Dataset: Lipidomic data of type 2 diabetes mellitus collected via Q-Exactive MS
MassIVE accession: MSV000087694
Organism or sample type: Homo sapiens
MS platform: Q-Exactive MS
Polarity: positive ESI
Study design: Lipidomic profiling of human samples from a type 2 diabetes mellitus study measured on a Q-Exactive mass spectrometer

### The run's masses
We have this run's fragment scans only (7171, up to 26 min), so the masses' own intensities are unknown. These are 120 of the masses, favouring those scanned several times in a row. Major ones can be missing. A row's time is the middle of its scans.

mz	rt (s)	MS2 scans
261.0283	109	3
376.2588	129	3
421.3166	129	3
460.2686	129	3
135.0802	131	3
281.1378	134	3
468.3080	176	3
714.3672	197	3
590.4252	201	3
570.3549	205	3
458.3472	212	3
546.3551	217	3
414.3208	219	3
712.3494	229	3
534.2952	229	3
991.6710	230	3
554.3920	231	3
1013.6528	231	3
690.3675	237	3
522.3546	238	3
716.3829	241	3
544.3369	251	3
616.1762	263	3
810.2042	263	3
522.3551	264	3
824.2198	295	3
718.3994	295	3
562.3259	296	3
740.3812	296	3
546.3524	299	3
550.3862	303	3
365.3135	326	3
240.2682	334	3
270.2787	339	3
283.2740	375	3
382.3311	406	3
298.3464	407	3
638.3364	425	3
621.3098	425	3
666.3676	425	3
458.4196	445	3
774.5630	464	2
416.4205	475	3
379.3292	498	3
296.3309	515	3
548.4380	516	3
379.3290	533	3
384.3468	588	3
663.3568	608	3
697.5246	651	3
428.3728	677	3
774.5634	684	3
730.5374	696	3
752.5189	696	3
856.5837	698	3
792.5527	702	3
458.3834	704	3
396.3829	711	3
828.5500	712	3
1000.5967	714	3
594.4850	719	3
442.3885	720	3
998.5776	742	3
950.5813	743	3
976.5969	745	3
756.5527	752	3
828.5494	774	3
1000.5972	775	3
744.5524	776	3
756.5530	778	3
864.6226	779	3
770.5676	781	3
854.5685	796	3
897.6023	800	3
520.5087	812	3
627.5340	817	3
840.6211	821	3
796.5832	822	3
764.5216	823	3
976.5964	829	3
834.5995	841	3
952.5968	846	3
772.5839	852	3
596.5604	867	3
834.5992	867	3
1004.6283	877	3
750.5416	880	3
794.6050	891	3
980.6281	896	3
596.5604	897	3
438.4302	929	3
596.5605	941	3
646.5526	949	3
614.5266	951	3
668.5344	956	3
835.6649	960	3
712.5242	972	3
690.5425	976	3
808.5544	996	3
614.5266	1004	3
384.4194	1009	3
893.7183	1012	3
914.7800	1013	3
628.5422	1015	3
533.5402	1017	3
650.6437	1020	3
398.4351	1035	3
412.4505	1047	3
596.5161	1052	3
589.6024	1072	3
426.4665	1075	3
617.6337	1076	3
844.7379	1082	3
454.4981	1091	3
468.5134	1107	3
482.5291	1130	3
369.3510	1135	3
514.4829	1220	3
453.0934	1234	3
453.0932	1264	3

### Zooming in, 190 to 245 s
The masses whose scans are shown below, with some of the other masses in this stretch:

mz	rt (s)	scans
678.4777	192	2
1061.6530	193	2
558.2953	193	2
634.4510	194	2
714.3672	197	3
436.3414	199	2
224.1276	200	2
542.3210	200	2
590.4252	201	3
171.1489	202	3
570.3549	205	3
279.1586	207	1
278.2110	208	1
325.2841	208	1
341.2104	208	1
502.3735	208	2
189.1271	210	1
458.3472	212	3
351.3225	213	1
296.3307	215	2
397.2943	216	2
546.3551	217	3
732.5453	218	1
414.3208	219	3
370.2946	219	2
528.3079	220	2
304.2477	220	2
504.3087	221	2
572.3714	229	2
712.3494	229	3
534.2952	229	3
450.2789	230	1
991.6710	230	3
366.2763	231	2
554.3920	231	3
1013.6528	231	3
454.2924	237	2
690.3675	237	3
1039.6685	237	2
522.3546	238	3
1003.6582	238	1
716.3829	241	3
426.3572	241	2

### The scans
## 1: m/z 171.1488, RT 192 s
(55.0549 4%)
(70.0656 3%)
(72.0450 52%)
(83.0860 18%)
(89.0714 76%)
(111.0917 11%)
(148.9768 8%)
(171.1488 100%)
Likely formula C9H18N2O ([M+H]+, ion C9H19N2O+). Confidence 0.92.
Possible structures for C9H18N2O [M+H]+ (probability): 3-Cyclohexyl-1,1-dimethylurea, CN(C)C(=O)NC1CCCCC1, p=0.28; not listed, p=0.72
Fragment ions: 55.0549 C4H7+; 70.0656 C4H8N+; 72.0450 C3H6NO+; 83.0860 C6H11+; 89.0714 C3H9N2O+; 111.0917 C6H11N2+; 171.1488 C9H19N2O+ (precursor)

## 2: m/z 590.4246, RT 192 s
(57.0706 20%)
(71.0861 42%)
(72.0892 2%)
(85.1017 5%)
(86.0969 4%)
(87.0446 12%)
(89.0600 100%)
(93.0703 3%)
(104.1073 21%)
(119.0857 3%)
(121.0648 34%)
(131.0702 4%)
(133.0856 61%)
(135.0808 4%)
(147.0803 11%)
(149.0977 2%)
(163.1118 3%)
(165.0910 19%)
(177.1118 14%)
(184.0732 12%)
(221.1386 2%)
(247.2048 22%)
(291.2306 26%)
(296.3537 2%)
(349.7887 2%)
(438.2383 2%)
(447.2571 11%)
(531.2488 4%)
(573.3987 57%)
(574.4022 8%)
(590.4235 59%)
Mass differences fit NH3 to 573.3987. Low-mass fragments fit 147.0803 C10H11O+, 121.0648 C8H9O+, 104.1073 C5H14NO+, 89.0600 C4H9O2+, 87.0446 C4H7O2+, 71.0861 C5H11+. Commonly read as 104.1073 (choline), 89.0600 (polyethylene glycol unit), though other structures fit. No confident formula. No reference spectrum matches.

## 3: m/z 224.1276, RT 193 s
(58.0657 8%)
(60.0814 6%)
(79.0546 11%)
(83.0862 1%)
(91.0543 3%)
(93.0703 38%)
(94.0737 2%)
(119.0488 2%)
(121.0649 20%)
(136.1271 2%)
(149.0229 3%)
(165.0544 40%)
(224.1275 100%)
Composition C12H18NO3+; not identified further. Confidence 1.00.
Possible structures for C12H18NO3 [M]+ (probability): tyrosine betaine, C[N+](C)(C)C(Cc1ccc(O)cc1)C(=O)O, p=0.10; C[N+](C)(C)CC(OC(=O)O)c1ccccc1 (in silico), p=0.05; not listed, p=0.85
Fragment ions: 58.0657 C3H8N+; 60.0814 C3H10N+; 79.0546 C6H7+; 91.0543 C7H7+; 93.0703 C7H9+; 119.0488 C8H7O+; 121.0649 C8H9O+; 165.0544 C9H9O3+; 224.1275 C12H18NO3+ (precursor)

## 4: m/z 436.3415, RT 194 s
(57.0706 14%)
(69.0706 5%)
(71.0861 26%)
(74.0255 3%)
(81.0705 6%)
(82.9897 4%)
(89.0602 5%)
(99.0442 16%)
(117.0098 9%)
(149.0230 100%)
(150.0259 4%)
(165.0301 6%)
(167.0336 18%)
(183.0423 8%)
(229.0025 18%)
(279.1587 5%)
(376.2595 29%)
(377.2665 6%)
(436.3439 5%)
Likely formula C26H42O4 ([M+NH4]+, ion C26H46NO4+). Confidence 0.90. Class: Benzene and substituted derivatives.
Fragment ions: 57.0706 C4H9+; 69.0706 C5H9+; 71.0861 C5H11+; 81.0705 C6H9+; 99.0442 C5H7O2+; 149.0230 C8H5O3+; 167.0336 C8H7O4+; 279.1587 C16H23O4+; 436.3439 C26H46NO4+ (precursor)

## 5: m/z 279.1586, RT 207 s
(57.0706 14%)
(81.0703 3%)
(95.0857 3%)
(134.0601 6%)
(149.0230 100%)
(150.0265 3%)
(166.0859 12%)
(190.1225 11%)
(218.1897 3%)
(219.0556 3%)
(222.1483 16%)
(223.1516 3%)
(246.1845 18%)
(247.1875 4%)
Likely formula C16H22O4 ([M+H]+, ion C16H23O4+). Confidence 1.00.
Possible structures for C16H22O4 [M+H]+ (probability): Dibutyl phthalate, CCCCOC(=O)c1ccccc1C(=O)OCCCC, p=0.21; MEHP, CCCCC(CC)COC(=O)c1ccccc1C(=O)O, p=0.12; Diisobutyl phthalate, CC(C)COC(=O)c1ccccc1C(=O)OCC(C)C, p=0.07; Octyl hydrogen phthalate, CCCCCCCCOC(=O)c1ccccc1C(=O)O, p=0.06; 2-octan-2-yloxycarbonylbenzoic acid, CCCCCCC(C)OC(=O)c1ccccc1C(=O)O, p=0.03; not listed, p=0.51
Fragment ions: 57.0706 C4H9+; 149.0230 C8H5O3+

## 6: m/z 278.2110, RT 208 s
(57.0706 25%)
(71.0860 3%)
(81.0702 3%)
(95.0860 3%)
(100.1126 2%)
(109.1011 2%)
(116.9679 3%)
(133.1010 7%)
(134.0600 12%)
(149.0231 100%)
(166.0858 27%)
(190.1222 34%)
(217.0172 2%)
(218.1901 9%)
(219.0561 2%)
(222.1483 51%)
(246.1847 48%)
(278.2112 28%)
Likely formula C17H27NO2 ([M+H]+, ion C17H28NO2+).

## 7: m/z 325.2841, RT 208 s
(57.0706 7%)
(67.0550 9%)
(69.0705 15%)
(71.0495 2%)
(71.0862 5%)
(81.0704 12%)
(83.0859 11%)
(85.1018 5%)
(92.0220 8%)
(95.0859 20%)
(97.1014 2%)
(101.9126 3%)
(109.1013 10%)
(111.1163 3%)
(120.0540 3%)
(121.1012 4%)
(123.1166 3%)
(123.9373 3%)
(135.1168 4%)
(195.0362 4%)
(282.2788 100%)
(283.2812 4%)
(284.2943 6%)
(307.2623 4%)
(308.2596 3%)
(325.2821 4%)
Mass differences fit HNCO to 282.2788. Low-mass fragments fit 109.1013 C8H13+, 95.0859 C7H11+, 83.0859 C6H11+, 81.0704 C6H9+, 71.0862 C5H11+, 69.0705 C5H9+. No confident formula. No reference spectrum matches.

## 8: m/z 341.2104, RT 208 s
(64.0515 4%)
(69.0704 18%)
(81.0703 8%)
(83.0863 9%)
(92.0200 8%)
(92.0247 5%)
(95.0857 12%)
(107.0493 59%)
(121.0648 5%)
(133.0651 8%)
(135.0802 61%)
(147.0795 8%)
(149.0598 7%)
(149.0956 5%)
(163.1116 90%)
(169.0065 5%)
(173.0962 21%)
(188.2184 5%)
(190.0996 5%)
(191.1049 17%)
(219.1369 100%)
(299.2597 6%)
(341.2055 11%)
Likely formula C22H28O3 ([M+H]+, ion C22H29O3+). Confidence 0.95.
Fragment ions: 69.0704 C5H9+; 81.0703 C6H9+; 83.0863 C6H11+; 95.0857 C7H11+; 107.0493 C7H7O+; 121.0648 C8H9O+; 133.0651 C9H9O+; 135.0802 C9H11O+; 149.0598 C9H9O2+; 149.0956 C10H13O+; 163.1116 C11H15O+; 173.0962 C12H13O+

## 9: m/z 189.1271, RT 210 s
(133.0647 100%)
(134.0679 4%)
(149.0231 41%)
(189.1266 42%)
Composition C13H17O+; not identified further. Confidence 0.98.
Fragment ions: 133.0647 C9H9O+; 189.1266 C13H17O+ (precursor)

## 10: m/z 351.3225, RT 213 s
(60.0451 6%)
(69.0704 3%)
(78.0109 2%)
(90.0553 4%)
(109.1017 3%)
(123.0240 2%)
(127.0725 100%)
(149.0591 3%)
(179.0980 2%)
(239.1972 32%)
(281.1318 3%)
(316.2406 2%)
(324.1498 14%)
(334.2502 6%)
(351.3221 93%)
Likely formula C19H38N6 ([M+H]+, ion C19H39N6+). Confidence 0.91. Class: Triazines.
Possible structures for C19H38N6 [M+H]+ (probability): CC(C)(C)CC(C)(C)Nc1nc(N)nc(NC(C)(C)CC(C)(C)C)n1 (in silico), p=0.18; CCC(C)(C)C(C)(C)N(c1nc(N)nc(N)n1)C(C)(C)C(C)(C)CC, p=0.03; not listed, p=0.79

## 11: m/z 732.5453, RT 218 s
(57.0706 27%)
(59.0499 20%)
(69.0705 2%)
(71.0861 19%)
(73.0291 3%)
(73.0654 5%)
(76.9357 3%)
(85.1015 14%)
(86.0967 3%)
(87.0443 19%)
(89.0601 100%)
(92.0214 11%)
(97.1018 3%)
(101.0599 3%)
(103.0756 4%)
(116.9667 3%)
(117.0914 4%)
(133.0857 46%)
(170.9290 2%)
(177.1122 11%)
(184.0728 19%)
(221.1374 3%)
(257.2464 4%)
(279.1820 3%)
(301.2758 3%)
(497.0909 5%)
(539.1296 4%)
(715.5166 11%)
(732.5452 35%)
[M+NH4]+ of C36H74O13; a weak lead is CCCCCCCCCCCCOCCOCCOCCOCCOCCOCCOCCOCCOCCOCCOCCOCCO or something close to it. Confidence 0.52. Class: Organooxygen compounds.
Possible structures for C36H74O13 [M+NH4]+ (probability): CCCCCCCCCCCCOCCOCCOCCOCCOCCOCCOCCOCCOCCOCCOCCOCCO, p=0.33; not listed, p=0.67
Fragment ions: 57.0706 C4H9+; 59.0499 C3H7O+; 71.0861 C5H11+; 73.0654 C4H9O+; 85.1015 C6H13+; 87.0443 C4H7O2+; 89.0601 C4H9O2+; 117.0914 C6H13O2+; 133.0857 C6H13O3+; 177.1122 C8H17O4+; 732.5452 C36H78NO13+ (precursor)

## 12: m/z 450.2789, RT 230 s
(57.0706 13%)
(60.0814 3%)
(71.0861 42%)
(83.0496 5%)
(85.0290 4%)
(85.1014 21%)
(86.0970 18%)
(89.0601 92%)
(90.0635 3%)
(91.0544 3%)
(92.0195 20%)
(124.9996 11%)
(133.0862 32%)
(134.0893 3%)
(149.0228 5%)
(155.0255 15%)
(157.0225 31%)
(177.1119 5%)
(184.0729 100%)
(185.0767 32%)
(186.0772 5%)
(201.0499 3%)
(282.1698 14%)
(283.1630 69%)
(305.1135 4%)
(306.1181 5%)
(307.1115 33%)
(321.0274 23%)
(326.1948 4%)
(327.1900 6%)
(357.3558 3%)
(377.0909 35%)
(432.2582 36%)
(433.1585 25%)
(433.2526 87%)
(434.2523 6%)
Low-mass fragments fit 133.0862 C6H13O3+, 89.0601 C4H9O2+, 86.0970 C5H12N+, 85.1014 C6H13+, 83.0496 C5H7O+, 71.0861 C5H11+. Commonly read as 133.0862 (polyethylene glycol unit), 89.0601 (polyethylene glycol unit), though other structures fit. No confident formula. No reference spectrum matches.

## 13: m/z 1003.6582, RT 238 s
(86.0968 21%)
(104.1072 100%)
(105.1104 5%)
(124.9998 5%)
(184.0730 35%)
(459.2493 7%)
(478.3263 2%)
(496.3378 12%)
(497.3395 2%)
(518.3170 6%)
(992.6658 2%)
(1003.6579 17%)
Low-mass fragments fit 104.1072 C5H14NO+, 86.0968 C5H12N+. Commonly read as 104.1072 (choline), though other structures fit. No confident formula. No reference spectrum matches.

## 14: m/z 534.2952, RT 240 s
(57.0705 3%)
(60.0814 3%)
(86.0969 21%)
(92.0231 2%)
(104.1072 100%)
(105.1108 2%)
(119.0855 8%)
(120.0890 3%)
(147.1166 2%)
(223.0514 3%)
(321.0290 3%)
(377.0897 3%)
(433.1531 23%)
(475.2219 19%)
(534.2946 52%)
Likely the lipid LPC 16:0 (C24H50NO7P, [M+K]+). Confidence 0.75.
Fragment ions: 86.0969 C5H12N+; 104.1072 C5H14NO+; 119.0855 C9H11+; 475.2219 C21H41KO7P+; 534.2946 C24H50KNO7P+ (precursor)

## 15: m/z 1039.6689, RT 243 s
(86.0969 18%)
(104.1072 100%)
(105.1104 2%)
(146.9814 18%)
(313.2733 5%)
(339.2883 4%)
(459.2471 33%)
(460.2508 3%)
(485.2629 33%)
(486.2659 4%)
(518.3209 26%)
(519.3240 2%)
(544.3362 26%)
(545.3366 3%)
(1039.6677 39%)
Low-mass fragments fit 104.1072 C5H14NO+, 86.0969 C5H12N+. Commonly read as 104.1072 (choline), 86.0969 (leucine or isoleucine immonium), though other structures fit. No confident formula. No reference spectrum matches.

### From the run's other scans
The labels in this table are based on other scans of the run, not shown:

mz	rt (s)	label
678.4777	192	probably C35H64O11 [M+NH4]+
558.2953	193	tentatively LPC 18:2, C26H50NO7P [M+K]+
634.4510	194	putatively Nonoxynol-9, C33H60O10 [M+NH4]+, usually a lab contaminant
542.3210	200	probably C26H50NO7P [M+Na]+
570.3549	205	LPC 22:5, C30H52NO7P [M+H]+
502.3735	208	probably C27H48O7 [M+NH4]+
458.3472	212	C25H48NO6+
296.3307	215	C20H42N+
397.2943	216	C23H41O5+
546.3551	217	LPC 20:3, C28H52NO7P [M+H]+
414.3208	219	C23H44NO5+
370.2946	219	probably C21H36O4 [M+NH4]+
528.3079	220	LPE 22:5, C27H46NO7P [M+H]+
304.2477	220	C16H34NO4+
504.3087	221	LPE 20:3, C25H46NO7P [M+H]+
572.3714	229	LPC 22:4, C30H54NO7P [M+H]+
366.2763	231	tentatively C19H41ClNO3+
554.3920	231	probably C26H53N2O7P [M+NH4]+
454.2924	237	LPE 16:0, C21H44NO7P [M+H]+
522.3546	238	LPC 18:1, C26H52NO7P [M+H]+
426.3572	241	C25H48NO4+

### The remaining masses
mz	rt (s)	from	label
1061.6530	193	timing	probably [2M+Na]+ of the molecule that gives 558.2953 (tentatively LPC 18:2)
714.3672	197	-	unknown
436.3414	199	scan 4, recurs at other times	probably C26H42O4 [M+NH4]+ (perhaps background, or a peak's tail)
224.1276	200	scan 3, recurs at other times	C12H18NO3+ (perhaps background, or a peak's tail)
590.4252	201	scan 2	unknown
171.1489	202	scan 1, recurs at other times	probably C9H18N2O [M+H]+ (perhaps background, or a peak's tail)
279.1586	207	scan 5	probably C16H22O4 [M+H]+
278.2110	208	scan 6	probably C17H27NO2 [M+H]+
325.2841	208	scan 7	unknown
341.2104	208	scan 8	probably C22H28O3 [M+H]+
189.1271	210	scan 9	C13H17O+
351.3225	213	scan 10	probably C19H38N6 [M+H]+
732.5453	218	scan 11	tentatively CCCCCCCCCCCCOCCOCCOCCOCCOCCOCCOCCOCCOCCOCCOCCOCCO or an isomer, C36H74O13 [M+NH4]+, usually a lab contaminant
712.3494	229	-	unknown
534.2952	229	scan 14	likely LPC 16:0, C24H50NO7P [M+K]+
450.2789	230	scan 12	unknown
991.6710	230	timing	probably [2M+H]+ of the molecule that gives 534.2952 (likely LPC 16:0)
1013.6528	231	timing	probably [2M+Na]+ of the molecule that gives 534.2952 (likely LPC 16:0)
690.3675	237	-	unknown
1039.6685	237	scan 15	unknown
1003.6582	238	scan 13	unknown
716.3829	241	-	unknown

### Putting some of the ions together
- At 193 s, 2 masses probably come from one molecule, tentatively LPC 18:2 (C26H50NO7P): 558.2953 [M+K]+ and 1061.6530 [2M+Na]+.
- At 229 s, 3 masses probably come from one molecule, likely LPC 16:0 (C24H50NO7P): 534.2952 [M+K]+, 991.6710 [2M+H]+ and 1013.6528 [2M+Na]+.